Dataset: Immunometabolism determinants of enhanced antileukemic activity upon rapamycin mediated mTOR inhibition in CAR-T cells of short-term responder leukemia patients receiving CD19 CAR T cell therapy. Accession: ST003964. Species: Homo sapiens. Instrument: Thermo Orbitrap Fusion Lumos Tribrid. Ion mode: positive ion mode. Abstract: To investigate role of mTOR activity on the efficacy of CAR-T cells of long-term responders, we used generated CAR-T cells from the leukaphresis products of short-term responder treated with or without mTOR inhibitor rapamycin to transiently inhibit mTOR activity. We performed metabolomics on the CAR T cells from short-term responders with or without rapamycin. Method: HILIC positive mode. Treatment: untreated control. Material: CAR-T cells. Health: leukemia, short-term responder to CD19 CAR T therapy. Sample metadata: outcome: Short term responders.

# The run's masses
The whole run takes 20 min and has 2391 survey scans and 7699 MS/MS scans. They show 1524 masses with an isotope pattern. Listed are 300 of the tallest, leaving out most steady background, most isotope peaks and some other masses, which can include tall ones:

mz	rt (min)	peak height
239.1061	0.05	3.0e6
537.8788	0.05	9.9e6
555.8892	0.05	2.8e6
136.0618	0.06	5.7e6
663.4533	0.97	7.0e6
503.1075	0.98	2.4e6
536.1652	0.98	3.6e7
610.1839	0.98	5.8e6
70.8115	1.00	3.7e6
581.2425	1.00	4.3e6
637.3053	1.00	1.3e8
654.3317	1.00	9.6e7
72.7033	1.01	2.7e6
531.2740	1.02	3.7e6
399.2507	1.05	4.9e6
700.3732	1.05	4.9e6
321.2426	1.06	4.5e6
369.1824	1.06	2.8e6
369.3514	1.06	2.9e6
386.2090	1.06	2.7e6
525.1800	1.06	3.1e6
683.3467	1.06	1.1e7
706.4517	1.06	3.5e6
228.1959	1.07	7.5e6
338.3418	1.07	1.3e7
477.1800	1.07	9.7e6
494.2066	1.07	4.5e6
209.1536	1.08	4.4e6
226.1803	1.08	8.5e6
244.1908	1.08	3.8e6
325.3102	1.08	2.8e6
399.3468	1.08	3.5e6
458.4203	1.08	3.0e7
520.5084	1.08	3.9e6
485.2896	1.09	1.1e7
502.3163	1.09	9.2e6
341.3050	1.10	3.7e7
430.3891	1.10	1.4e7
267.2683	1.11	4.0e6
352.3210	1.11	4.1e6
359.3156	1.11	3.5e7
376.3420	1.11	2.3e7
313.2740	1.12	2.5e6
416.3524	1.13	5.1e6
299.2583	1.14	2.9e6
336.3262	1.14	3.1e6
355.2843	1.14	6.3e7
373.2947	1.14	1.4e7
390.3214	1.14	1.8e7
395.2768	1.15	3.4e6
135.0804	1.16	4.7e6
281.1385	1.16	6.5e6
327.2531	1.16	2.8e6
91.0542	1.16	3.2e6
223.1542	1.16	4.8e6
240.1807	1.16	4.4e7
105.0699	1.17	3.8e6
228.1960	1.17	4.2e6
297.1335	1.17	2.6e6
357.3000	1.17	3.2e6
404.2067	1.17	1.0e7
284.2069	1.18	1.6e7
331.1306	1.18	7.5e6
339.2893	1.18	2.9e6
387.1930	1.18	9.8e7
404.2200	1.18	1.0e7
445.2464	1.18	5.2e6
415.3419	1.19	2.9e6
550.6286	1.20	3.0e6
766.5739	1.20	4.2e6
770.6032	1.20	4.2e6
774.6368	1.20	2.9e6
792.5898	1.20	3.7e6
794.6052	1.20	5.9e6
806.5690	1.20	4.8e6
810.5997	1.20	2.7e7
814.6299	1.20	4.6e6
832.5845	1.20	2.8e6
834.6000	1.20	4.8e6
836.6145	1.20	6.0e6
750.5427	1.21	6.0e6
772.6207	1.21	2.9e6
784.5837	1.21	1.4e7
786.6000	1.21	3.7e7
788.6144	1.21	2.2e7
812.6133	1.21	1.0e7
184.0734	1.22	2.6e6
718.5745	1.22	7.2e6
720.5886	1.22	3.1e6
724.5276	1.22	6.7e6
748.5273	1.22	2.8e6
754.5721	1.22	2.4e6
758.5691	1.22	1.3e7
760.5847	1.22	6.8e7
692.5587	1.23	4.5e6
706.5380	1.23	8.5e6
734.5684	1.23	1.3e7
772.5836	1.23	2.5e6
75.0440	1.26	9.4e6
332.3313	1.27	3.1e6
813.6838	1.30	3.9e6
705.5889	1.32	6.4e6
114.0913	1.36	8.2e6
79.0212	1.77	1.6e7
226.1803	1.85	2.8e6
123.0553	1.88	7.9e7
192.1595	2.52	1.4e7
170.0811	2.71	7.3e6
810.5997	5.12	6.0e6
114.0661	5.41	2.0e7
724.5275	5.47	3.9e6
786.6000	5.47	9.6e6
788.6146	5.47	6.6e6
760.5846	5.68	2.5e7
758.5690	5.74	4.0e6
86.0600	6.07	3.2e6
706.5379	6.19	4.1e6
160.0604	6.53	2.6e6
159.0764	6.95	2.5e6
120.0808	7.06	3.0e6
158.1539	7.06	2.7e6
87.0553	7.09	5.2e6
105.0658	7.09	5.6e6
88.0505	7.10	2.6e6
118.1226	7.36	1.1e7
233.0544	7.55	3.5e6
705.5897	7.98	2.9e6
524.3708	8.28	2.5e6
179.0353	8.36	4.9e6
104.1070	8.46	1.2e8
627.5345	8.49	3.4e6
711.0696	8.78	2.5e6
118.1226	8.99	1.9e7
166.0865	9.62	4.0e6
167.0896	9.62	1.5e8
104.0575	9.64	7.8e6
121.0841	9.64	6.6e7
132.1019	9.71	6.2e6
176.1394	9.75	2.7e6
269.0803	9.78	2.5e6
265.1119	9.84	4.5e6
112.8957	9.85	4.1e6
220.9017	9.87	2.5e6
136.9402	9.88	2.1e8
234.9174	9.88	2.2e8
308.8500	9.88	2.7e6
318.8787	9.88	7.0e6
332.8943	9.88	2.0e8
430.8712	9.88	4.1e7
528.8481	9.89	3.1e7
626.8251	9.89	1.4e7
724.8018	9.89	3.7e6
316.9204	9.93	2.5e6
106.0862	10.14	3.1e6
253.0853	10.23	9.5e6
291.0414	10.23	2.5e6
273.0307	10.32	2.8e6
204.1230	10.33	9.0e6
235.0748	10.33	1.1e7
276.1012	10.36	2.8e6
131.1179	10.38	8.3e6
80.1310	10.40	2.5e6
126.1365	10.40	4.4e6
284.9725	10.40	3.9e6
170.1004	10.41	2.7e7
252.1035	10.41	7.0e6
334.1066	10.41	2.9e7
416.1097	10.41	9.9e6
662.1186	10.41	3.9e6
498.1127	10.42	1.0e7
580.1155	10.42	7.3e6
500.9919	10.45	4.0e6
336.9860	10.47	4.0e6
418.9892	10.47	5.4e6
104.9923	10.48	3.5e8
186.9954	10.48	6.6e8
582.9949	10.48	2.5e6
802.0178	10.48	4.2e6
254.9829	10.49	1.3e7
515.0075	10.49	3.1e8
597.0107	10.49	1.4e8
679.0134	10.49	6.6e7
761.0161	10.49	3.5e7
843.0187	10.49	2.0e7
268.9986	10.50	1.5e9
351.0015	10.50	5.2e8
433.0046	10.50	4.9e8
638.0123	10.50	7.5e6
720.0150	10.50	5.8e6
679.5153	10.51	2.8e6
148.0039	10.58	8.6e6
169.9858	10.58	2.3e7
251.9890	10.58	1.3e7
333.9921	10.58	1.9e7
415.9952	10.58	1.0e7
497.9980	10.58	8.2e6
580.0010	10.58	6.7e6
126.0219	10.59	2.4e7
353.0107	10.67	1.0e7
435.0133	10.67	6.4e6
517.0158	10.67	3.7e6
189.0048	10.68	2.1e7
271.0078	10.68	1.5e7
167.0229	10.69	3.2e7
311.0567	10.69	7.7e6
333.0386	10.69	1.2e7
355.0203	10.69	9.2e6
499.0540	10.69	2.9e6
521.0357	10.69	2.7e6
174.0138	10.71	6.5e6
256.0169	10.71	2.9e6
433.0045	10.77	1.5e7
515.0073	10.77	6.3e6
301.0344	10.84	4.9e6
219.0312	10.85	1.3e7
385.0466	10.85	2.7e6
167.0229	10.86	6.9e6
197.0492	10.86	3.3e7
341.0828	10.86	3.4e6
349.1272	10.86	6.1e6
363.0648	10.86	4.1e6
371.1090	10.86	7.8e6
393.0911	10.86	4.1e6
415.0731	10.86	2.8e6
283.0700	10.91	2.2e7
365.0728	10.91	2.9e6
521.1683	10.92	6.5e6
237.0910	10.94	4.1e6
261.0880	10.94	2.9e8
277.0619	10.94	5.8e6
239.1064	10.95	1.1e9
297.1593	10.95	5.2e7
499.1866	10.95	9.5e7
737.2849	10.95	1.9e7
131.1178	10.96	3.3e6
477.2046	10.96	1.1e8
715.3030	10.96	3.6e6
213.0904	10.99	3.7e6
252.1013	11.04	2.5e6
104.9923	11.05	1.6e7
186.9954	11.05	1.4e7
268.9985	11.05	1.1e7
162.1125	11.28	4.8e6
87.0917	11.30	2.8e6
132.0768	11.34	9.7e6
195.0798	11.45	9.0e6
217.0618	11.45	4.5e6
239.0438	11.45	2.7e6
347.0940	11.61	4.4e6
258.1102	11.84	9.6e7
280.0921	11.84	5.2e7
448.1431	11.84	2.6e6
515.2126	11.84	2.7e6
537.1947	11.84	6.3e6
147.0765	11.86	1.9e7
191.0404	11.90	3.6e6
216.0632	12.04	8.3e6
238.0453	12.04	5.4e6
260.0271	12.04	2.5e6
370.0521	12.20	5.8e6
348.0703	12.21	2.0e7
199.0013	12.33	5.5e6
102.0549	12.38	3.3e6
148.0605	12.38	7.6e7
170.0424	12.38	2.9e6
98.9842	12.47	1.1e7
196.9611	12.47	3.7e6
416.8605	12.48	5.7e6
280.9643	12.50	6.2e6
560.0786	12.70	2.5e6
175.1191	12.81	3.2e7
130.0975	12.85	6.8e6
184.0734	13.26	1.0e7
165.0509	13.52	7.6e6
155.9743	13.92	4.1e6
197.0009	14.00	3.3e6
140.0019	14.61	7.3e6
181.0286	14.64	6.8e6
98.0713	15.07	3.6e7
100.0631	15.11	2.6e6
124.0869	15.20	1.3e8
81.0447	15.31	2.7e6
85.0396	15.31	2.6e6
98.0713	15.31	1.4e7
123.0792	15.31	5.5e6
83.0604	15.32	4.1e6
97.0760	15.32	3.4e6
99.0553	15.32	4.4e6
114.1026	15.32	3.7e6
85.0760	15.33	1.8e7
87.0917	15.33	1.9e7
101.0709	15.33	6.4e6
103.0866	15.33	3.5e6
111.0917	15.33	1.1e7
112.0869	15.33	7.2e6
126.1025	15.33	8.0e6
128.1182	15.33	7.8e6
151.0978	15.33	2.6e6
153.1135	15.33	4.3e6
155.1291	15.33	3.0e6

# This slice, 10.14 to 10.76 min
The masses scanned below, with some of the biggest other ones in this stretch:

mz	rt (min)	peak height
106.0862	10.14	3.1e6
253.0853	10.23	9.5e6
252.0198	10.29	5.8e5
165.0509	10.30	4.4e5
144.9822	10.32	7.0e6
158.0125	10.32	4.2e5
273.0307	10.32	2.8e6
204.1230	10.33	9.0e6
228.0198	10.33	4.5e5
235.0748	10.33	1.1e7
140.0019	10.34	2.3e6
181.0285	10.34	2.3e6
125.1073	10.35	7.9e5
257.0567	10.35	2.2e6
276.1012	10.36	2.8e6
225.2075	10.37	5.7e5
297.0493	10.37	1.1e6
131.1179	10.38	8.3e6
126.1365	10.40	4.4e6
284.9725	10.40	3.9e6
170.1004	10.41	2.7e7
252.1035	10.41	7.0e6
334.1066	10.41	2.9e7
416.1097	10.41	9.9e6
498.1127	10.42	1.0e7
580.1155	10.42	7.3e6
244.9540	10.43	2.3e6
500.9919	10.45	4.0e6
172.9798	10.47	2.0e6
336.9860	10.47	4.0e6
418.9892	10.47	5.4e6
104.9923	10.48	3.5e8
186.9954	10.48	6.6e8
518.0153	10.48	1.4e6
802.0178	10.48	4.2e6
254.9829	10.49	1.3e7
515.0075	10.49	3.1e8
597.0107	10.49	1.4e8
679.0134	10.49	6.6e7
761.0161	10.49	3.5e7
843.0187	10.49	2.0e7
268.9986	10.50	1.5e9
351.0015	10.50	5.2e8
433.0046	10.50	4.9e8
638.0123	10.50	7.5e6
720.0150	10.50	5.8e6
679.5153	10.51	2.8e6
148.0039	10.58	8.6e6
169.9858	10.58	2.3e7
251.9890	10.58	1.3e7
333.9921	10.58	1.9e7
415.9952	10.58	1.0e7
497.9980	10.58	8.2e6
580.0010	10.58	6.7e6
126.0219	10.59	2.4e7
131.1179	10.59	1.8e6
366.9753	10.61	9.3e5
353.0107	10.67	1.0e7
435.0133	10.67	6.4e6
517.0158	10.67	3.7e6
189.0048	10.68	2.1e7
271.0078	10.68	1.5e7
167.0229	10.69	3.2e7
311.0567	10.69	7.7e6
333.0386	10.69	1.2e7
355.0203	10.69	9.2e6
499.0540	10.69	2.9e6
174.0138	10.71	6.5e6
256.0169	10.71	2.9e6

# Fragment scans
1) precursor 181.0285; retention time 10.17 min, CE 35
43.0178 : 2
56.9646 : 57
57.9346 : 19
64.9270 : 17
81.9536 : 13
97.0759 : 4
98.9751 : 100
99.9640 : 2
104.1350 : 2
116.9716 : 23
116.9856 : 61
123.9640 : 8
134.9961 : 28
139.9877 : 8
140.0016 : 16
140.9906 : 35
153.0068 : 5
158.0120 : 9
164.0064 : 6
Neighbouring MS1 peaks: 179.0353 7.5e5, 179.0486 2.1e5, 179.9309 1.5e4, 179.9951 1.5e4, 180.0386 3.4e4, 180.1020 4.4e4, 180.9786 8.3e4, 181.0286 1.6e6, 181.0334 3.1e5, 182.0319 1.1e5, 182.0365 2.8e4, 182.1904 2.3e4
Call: Reads as inorganic or metal-containing ion. (p = 0.80)

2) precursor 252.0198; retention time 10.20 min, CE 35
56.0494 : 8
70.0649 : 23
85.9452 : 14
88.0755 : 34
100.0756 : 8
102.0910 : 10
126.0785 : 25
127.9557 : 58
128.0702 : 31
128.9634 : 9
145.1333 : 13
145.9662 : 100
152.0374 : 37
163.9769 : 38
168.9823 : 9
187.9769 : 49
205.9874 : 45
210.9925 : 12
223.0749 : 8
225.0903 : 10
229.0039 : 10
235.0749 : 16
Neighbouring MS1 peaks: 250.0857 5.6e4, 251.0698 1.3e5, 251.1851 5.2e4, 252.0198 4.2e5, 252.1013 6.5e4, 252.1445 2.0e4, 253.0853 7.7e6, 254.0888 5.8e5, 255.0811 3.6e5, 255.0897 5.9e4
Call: Reads as iron adduct ion (FeC9H12N2O3+). (p = 0.64)

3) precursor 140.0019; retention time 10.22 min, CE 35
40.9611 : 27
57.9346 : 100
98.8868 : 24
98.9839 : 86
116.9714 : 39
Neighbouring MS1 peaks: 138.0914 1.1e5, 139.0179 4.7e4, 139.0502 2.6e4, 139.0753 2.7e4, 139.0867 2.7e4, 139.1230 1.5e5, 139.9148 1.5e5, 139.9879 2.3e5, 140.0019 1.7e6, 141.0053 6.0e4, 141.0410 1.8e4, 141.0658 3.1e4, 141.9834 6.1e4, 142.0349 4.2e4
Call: Reads as inorganic or metal-containing ion. (p = 0.65)

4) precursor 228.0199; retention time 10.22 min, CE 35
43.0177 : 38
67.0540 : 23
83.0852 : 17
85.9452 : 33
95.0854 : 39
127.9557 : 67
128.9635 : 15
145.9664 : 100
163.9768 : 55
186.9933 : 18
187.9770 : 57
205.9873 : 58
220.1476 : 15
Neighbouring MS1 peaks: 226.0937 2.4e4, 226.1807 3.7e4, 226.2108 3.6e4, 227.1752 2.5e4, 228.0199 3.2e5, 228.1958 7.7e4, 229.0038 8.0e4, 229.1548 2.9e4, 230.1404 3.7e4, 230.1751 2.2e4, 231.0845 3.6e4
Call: No annotation.

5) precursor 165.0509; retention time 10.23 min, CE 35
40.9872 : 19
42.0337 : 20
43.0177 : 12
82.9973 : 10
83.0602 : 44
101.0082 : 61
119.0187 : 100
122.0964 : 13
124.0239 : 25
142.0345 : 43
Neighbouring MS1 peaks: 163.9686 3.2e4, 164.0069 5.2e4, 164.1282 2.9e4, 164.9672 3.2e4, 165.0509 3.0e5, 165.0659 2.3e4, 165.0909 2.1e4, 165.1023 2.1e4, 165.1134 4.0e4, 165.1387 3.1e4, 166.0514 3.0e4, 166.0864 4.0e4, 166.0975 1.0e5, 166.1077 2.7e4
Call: Reads as magnesium adduct ion (MgC6H9N2O2+). (p = 0.65)

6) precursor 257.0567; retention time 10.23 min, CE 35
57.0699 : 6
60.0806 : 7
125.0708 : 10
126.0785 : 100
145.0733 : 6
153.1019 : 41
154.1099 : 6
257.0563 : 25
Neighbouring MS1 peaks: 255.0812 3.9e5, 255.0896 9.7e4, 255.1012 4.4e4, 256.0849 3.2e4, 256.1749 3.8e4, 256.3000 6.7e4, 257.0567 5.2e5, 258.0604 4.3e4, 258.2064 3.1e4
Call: Low-mass fragments fit 57.0699 C4H9+.

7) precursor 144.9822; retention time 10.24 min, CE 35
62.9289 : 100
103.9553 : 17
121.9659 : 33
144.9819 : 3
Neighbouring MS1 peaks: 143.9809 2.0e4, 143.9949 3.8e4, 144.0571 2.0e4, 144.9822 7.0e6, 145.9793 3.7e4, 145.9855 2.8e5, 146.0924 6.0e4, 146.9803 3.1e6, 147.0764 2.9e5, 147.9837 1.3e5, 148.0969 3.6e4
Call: Reads as inorganic or metal-containing ion. (p = 0.80)

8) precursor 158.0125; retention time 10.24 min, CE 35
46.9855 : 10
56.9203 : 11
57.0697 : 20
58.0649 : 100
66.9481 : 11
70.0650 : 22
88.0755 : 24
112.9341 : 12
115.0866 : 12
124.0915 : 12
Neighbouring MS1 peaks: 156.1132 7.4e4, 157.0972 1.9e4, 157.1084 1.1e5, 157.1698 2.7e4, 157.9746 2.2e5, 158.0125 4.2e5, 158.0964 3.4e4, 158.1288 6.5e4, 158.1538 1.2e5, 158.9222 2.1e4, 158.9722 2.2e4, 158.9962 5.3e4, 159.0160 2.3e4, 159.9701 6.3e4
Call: Not annotated. The spectrum may be mixed.

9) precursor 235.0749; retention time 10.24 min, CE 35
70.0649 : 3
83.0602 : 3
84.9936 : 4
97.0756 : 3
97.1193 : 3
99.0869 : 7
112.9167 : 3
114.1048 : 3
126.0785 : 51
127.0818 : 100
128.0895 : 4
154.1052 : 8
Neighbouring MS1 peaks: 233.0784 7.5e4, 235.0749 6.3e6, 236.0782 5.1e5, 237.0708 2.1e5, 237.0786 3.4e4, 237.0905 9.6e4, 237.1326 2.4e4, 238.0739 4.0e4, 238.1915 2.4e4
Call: Ion formula C8H15N2O4S+; adduct and structure open. This ion alone may not settle the call. Much of the strong signal is not assigned to this ion.

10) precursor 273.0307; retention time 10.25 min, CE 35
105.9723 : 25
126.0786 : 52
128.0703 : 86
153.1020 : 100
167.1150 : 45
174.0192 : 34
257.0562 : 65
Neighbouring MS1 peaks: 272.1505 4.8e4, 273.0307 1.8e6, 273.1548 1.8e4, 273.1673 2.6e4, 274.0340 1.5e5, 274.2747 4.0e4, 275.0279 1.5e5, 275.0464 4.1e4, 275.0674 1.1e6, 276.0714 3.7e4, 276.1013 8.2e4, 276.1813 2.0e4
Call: Appears at about the same time as scan 9, and together they fit one molecule, C8H14N2O4S, as [M+H]+ there and [M+K]+ here. Going by this scan only: Not annotated.

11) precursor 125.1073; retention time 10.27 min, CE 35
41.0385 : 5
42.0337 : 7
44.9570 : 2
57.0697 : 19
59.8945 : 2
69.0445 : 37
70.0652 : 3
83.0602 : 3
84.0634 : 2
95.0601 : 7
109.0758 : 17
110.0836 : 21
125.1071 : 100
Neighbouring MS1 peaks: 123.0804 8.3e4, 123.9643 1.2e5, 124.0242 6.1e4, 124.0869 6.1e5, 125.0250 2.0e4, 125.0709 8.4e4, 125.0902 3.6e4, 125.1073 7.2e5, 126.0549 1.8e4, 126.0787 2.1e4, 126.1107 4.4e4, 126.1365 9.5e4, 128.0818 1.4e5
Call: Ion formula C7H13N2+; adduct and structure open. (p = 1.00). Likely class: Azoles.
Peak assignments:
  41.0385 C3H5+ (loss of C4H8N2)
  42.0337 C2H4N+ (loss of C5H9N)
  57.0697 C4H9+ (loss of C3H4N2)
  69.0445 C3H5N2+ (loss of C4H8)
  70.0652 C4H8N+ (loss of C3H5N)
  83.0602 C4H7N2+ (loss of C3H6)
  95.0601 C5H7N2+ (loss of C2H6)
  109.0758 C6H9N2+ (loss of CH4)
  125.1071 C7H13N2+ precursor

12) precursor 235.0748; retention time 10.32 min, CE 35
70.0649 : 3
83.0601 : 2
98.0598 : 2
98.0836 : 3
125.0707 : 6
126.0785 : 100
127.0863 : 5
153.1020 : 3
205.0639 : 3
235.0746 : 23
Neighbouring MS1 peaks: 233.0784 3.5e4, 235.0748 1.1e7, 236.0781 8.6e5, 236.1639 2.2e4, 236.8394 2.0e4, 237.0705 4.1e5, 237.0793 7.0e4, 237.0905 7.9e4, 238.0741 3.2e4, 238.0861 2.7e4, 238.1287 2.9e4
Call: Ion formula C8H15N2O4S+; adduct and structure open. This ion alone may not settle the call. (p = 0.98).
Peak assignments:
  125.0707 C6H9N2O+ (loss of C2H6O3S)
  127.0863 C6H11N2O+ (loss of C2H4O3S)
  235.0746 C8H15N2O4S+ precursor

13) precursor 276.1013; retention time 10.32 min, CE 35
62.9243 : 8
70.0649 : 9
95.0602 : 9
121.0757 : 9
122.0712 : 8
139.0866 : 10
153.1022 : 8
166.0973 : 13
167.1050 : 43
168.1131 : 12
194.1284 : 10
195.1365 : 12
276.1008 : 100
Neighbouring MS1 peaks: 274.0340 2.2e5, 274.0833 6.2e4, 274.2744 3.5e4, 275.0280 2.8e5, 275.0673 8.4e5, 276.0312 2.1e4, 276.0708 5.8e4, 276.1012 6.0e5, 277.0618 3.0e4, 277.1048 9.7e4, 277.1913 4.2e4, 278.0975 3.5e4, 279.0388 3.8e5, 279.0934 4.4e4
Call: Ion C10H18N3O4S+; neutral C10H17N3O4S, RDBE 4; structure open.
Peak assignments:
  70.0649 C4H8N+
  95.0602 C5H7N2+ (loss of C5H11NO4S)
  121.0757 C7H9N2+ (loss of C3H9NO4S)
  122.0712 C6H8N3+ (loss of C4H10O4S)
  139.0866 C7H11N2O+ (loss of C3H7NO3S)
  153.1022 C8H13N2O+ (loss of C2H5NO3S)
  166.0973 C8H12N3O+ (loss of C2H6O3S)
  167.1050 C8H13N3O+•
  168.1131 C8H14N3O+ (loss of C2H4O3S)
  194.1284 C10H16N3O+ (loss of H2O3S)
  195.1365 C10H17N3O+•
  276.1008 C10H18N3O4S+ precursor

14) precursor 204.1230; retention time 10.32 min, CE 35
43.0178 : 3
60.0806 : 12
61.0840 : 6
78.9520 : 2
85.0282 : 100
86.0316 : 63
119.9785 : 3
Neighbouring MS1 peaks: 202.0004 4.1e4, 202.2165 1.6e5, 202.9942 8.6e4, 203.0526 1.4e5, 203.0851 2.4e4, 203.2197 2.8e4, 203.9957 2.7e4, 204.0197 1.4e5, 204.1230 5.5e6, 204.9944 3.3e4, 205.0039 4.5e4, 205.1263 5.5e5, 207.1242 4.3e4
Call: Ion formula C9H18NO4+; adduct and structure open. (p = 1.00). Likely class: Fatty Acyls.
Peak assignments:
  60.0806 C3H10N+ (loss of C6H8O4)
  85.0282 C4H5O2+ (loss of C5H13NO2)

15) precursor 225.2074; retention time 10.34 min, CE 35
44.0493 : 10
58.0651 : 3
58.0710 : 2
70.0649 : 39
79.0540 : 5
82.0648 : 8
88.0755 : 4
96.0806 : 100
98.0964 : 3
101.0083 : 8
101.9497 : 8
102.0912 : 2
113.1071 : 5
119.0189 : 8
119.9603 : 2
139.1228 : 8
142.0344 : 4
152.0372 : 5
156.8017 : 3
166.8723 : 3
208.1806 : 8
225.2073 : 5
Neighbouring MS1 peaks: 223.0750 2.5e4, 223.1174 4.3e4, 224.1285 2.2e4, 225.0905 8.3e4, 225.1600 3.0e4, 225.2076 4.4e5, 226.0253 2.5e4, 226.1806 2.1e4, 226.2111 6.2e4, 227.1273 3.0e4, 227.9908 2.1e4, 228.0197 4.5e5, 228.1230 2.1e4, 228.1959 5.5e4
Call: C12H25N4+; most likely C12H24N4 as [M+H]+. No structure assigned. (p = 0.89).
Ranked candidates for C12H24N4 [M+H]+:
  18% CC1CC2NC(C)NC3NC(C)CC(N1)C23
  8% 5,12-dimethyl-1,4,8,11-tetrazacyclotetradeca-4,11-diene, CC1=NCCNCCC(C)=NCCNCC1
  7% CC1CC2NC(C)CC3NC(C)CC(N1)N32
  67% other
Peak assignments:
  44.0493 C2H6N+ (loss of C10H19N3)
  70.0649 C4H8N+ (loss of C8H17N3)
  79.0540 C6H7+ (loss of C6H18N4)
  82.0648 C5H8N+ (loss of C7H17N3)
  96.0806 C6H10N+ (loss of C6H15N3)
  113.1071 C6H13N2+ (loss of C6H12N2)
  139.1228 C8H15N2+ (loss of C4H10N2)
  208.1806 C12H22N3+ (loss of NH3)
  225.2073 C12H25N4+ precursor

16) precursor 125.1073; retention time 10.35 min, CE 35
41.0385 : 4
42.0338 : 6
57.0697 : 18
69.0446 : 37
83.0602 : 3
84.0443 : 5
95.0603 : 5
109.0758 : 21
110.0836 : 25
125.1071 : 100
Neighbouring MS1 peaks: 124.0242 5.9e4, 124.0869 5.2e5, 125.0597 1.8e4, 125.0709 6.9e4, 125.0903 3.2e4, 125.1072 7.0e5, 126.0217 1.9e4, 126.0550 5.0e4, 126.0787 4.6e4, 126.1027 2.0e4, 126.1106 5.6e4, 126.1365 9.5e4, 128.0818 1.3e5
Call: Ion formula C7H13N2+; adduct and structure open. (p = 1.00).
Peak assignments:
  41.0385 C3H5+ (loss of C4H8N2)
  42.0338 C2H4N+ (loss of C5H9N)
  57.0697 C4H9+ (loss of C3H4N2)
  69.0446 C3H5N2+ (loss of C4H8)
  83.0602 C4H7N2+ (loss of C3H6)
  95.0603 C5H7N2+ (loss of C2H6)
  109.0758 C6H9N2+ (loss of CH4)
  125.1071 C7H13N2+ precursor

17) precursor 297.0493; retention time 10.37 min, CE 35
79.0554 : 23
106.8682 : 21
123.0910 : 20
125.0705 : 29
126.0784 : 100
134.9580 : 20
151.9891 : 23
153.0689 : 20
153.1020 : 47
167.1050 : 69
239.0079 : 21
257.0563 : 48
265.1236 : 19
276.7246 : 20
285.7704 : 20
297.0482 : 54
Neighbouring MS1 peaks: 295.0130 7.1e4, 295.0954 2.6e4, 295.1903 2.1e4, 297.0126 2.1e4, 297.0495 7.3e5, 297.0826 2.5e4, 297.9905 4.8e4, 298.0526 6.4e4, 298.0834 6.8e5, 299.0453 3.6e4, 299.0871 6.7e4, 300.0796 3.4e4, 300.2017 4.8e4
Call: Low-mass fragments fit 125.0705 C6H9N2O+.

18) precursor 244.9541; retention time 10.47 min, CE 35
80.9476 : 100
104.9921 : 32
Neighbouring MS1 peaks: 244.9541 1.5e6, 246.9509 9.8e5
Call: Reads as salt cluster ion (C4H6O4ClNa4+). This scan alone may not settle the call. (p = 0.95)

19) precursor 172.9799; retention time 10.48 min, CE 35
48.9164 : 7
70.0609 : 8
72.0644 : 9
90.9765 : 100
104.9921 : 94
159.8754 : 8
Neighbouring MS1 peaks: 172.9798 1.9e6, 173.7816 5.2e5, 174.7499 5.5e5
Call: Reads as salt cluster ion (C3H4O4Na3+). (p = 0.97)

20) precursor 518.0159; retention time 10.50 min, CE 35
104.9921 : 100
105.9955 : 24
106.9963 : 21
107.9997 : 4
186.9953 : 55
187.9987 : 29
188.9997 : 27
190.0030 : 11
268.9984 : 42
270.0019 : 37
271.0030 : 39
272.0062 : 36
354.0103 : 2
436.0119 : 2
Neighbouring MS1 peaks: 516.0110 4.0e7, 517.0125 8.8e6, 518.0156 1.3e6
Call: Reads as iron adduct ion (FeC16H20N3O11S+). (p = 0.55)

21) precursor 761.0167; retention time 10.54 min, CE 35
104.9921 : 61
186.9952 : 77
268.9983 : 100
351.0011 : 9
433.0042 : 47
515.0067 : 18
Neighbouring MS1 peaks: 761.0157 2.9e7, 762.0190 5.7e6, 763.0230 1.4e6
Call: Reads as salt cluster ion (C18H27O18Na10+). (p = 0.63)

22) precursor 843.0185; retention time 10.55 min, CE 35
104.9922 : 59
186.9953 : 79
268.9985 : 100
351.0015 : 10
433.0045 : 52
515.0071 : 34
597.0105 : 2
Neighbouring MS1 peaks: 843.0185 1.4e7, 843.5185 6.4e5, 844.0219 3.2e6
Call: Reads as salt cluster ion (C20H30O20Na11+). (p = 0.67)

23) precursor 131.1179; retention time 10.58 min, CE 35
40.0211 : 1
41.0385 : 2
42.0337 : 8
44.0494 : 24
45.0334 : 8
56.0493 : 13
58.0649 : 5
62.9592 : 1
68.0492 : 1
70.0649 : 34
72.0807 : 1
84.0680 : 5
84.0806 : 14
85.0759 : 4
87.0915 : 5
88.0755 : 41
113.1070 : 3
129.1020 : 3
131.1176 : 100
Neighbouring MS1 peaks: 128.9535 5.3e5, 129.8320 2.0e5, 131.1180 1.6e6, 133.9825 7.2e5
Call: Level 2: 1-Piperazineethanol | C6H14N2O | [M+H]+ | OCCN1CCNCC1.
Peak assignments:
  41.0385 C3H5+ (loss of C3H10N2O)
  42.0337 C2H4N+ (loss of C4H11NO)
  44.0494 C2H6N+ (loss of C4H9NO)
  45.0334 C2H5O+ (loss of C4H10N2)
  56.0493 C3H6N+ (loss of C3H9NO)
  58.0649 C3H8N+ (loss of C3H7NO)
  68.0492 C4H6N+
  70.0649 C4H8N+ (loss of C2H7NO)
  72.0807 C4H10N+ (loss of C2H5NO)
  84.0806 C5H10N+ (loss of CH5NO)
  85.0759 C4H9N2+ (loss of C2H6O)
  87.0915 C4H11N2+ (loss of C2H4O)
  88.0755 C4H10NO+ (loss of C2H5N)
  113.1070 C6H13N2+ (loss of H2O)
  131.1176 C6H15N2O+ precursor

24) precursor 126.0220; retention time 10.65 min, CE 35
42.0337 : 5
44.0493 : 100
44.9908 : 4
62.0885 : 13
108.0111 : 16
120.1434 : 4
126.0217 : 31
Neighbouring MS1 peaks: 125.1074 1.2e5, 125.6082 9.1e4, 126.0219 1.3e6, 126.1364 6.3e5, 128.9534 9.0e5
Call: C2H7NO3S, seen as [M+H]+; assigned to Taurine, NCCS(=O)(=O)O. (p = 0.96). Likely class: Organic sulfonic acids and derivatives.
Ranked candidates for C2H7NO3S [M+H]+:
  96% Taurine, NCCS(=O)(=O)O
  4% other
Peak assignments:
  42.0337 C2H4N+
  44.0493 C2H6N+ (loss of H2O3S)
  108.0111 C2H6NO2S+ (loss of H2O)
  126.0217 C2H8NO3S+ precursor

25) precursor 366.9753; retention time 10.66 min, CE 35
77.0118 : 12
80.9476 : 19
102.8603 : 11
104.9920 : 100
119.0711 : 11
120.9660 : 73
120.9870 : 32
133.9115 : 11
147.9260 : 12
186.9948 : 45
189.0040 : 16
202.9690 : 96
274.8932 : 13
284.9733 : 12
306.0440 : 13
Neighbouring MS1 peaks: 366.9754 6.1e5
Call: Reads as salt cluster ion (C6H12O10PNa4+). (p = 0.93)

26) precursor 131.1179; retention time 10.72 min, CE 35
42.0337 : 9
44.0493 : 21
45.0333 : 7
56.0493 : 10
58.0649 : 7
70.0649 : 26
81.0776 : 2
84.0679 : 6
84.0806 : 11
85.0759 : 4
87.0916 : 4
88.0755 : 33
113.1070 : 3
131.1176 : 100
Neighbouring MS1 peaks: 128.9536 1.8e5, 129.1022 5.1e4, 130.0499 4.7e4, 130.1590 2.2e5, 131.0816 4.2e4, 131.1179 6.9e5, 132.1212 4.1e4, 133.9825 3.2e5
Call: 1-Piperazineethanol, C6H14N2O, [M+H]+, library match (level 2). SMILES OCCN1CCNCC1.
Peak assignments:
  42.0337 C2H4N+ (loss of C4H11NO)
  44.0493 C2H6N+ (loss of C4H9NO)
  45.0333 C2H5O+ (loss of C4H10N2)
  56.0493 C3H6N+ (loss of C3H9NO)
  58.0649 C3H8N+ (loss of C3H7NO)
  70.0649 C4H8N+ (loss of C2H7NO)
  84.0806 C5H10N+ (loss of CH5NO)
  85.0759 C4H9N2+ (loss of C2H6O)
  87.0916 C4H11N2+ (loss of C2H4O)
  88.0755 C4H10NO+ (loss of C2H5N)
  113.1070 C6H13N2+ (loss of H2O)
  131.1176 C6H15N2O+ precursor

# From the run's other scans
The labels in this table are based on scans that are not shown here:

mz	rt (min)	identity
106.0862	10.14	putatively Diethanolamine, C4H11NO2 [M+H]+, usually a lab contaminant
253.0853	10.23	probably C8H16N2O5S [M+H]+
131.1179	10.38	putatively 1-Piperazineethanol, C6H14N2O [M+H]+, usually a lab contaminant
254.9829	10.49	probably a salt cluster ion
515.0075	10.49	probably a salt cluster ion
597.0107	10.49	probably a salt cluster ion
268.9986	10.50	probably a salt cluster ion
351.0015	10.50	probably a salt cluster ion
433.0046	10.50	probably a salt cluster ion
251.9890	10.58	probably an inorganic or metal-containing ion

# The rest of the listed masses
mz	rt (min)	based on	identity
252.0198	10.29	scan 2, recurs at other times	probably an iron adduct ion (perhaps background, or a peak's tail)
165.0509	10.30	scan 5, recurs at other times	probably a magnesium adduct ion (perhaps background, or a peak's tail)
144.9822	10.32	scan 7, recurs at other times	probably an inorganic or metal-containing ion (perhaps background, or a peak's tail)
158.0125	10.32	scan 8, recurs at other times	unassigned (perhaps background, or a peak's tail)
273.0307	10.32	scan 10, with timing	probably [M+K]+ of the molecule that gives 235.0748 (C8H14N2O4S)
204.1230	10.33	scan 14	C9H18NO4+
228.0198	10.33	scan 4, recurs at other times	unassigned (perhaps background, or a peak's tail)
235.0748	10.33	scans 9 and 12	probably C8H15N2O4S+ (the spectrum may be mixed), which with 257.0567 and 273.0307 fits [M+H]+ of C8H14N2O4S
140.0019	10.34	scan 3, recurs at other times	probably an inorganic or metal-containing ion (perhaps background, or a peak's tail)
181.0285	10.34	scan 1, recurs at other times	probably an inorganic or metal-containing ion (perhaps background, or a peak's tail)
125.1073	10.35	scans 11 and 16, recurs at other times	C7H13N2+ (perhaps background, or a peak's tail)
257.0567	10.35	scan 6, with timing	probably [M+Na]+ of the molecule that gives 235.0748 (C8H14N2O4S)
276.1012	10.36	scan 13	C10H18N3O4S+
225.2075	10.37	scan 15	probably C12H24N4 [M+H]+
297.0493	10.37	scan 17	unassigned
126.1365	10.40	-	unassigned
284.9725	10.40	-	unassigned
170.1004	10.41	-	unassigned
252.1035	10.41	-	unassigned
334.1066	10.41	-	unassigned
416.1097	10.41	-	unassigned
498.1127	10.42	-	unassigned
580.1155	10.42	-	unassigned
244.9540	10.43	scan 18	probably a salt cluster ion
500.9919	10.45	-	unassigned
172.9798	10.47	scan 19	probably a salt cluster ion
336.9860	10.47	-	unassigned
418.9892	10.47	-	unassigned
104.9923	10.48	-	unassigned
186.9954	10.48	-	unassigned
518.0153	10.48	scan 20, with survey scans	probably an isotope peak of 515.0075
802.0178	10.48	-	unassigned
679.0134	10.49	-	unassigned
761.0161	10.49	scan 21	probably a salt cluster ion
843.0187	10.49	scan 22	probably a salt cluster ion
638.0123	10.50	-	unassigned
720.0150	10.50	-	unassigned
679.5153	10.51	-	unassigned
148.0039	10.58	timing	probably [M+Na]+ of the molecule that gives 126.0219 (Taurine)
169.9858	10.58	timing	probably [M+2Na-H]+ of the molecule that gives 126.0219 (Taurine)
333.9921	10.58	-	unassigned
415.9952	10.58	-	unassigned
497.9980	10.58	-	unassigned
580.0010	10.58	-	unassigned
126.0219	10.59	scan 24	Taurine, C2H7NO3S [M+H]+
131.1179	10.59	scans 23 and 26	putatively 1-Piperazineethanol, C6H14N2O [M+H]+, usually a lab contaminant
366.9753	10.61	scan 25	probably a salt cluster ion
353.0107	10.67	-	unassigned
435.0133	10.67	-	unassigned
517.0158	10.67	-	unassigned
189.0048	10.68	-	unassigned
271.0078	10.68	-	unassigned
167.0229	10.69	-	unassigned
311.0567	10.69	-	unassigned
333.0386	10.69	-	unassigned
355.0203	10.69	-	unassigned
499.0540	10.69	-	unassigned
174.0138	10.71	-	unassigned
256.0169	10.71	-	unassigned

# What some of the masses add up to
- At 10.33 min, 3 masses probably come from one molecule, C8H14N2O4S: 235.0748 [M+H]+, 257.0567 [M+Na]+ and 273.0307 [M+K]+.
- At 10.59 min, 3 masses probably come from one molecule, Taurine (C2H7NO3S): 126.0219 [M+H]+, 148.0039 [M+Na]+ and 169.9858 [M+2Na-H]+.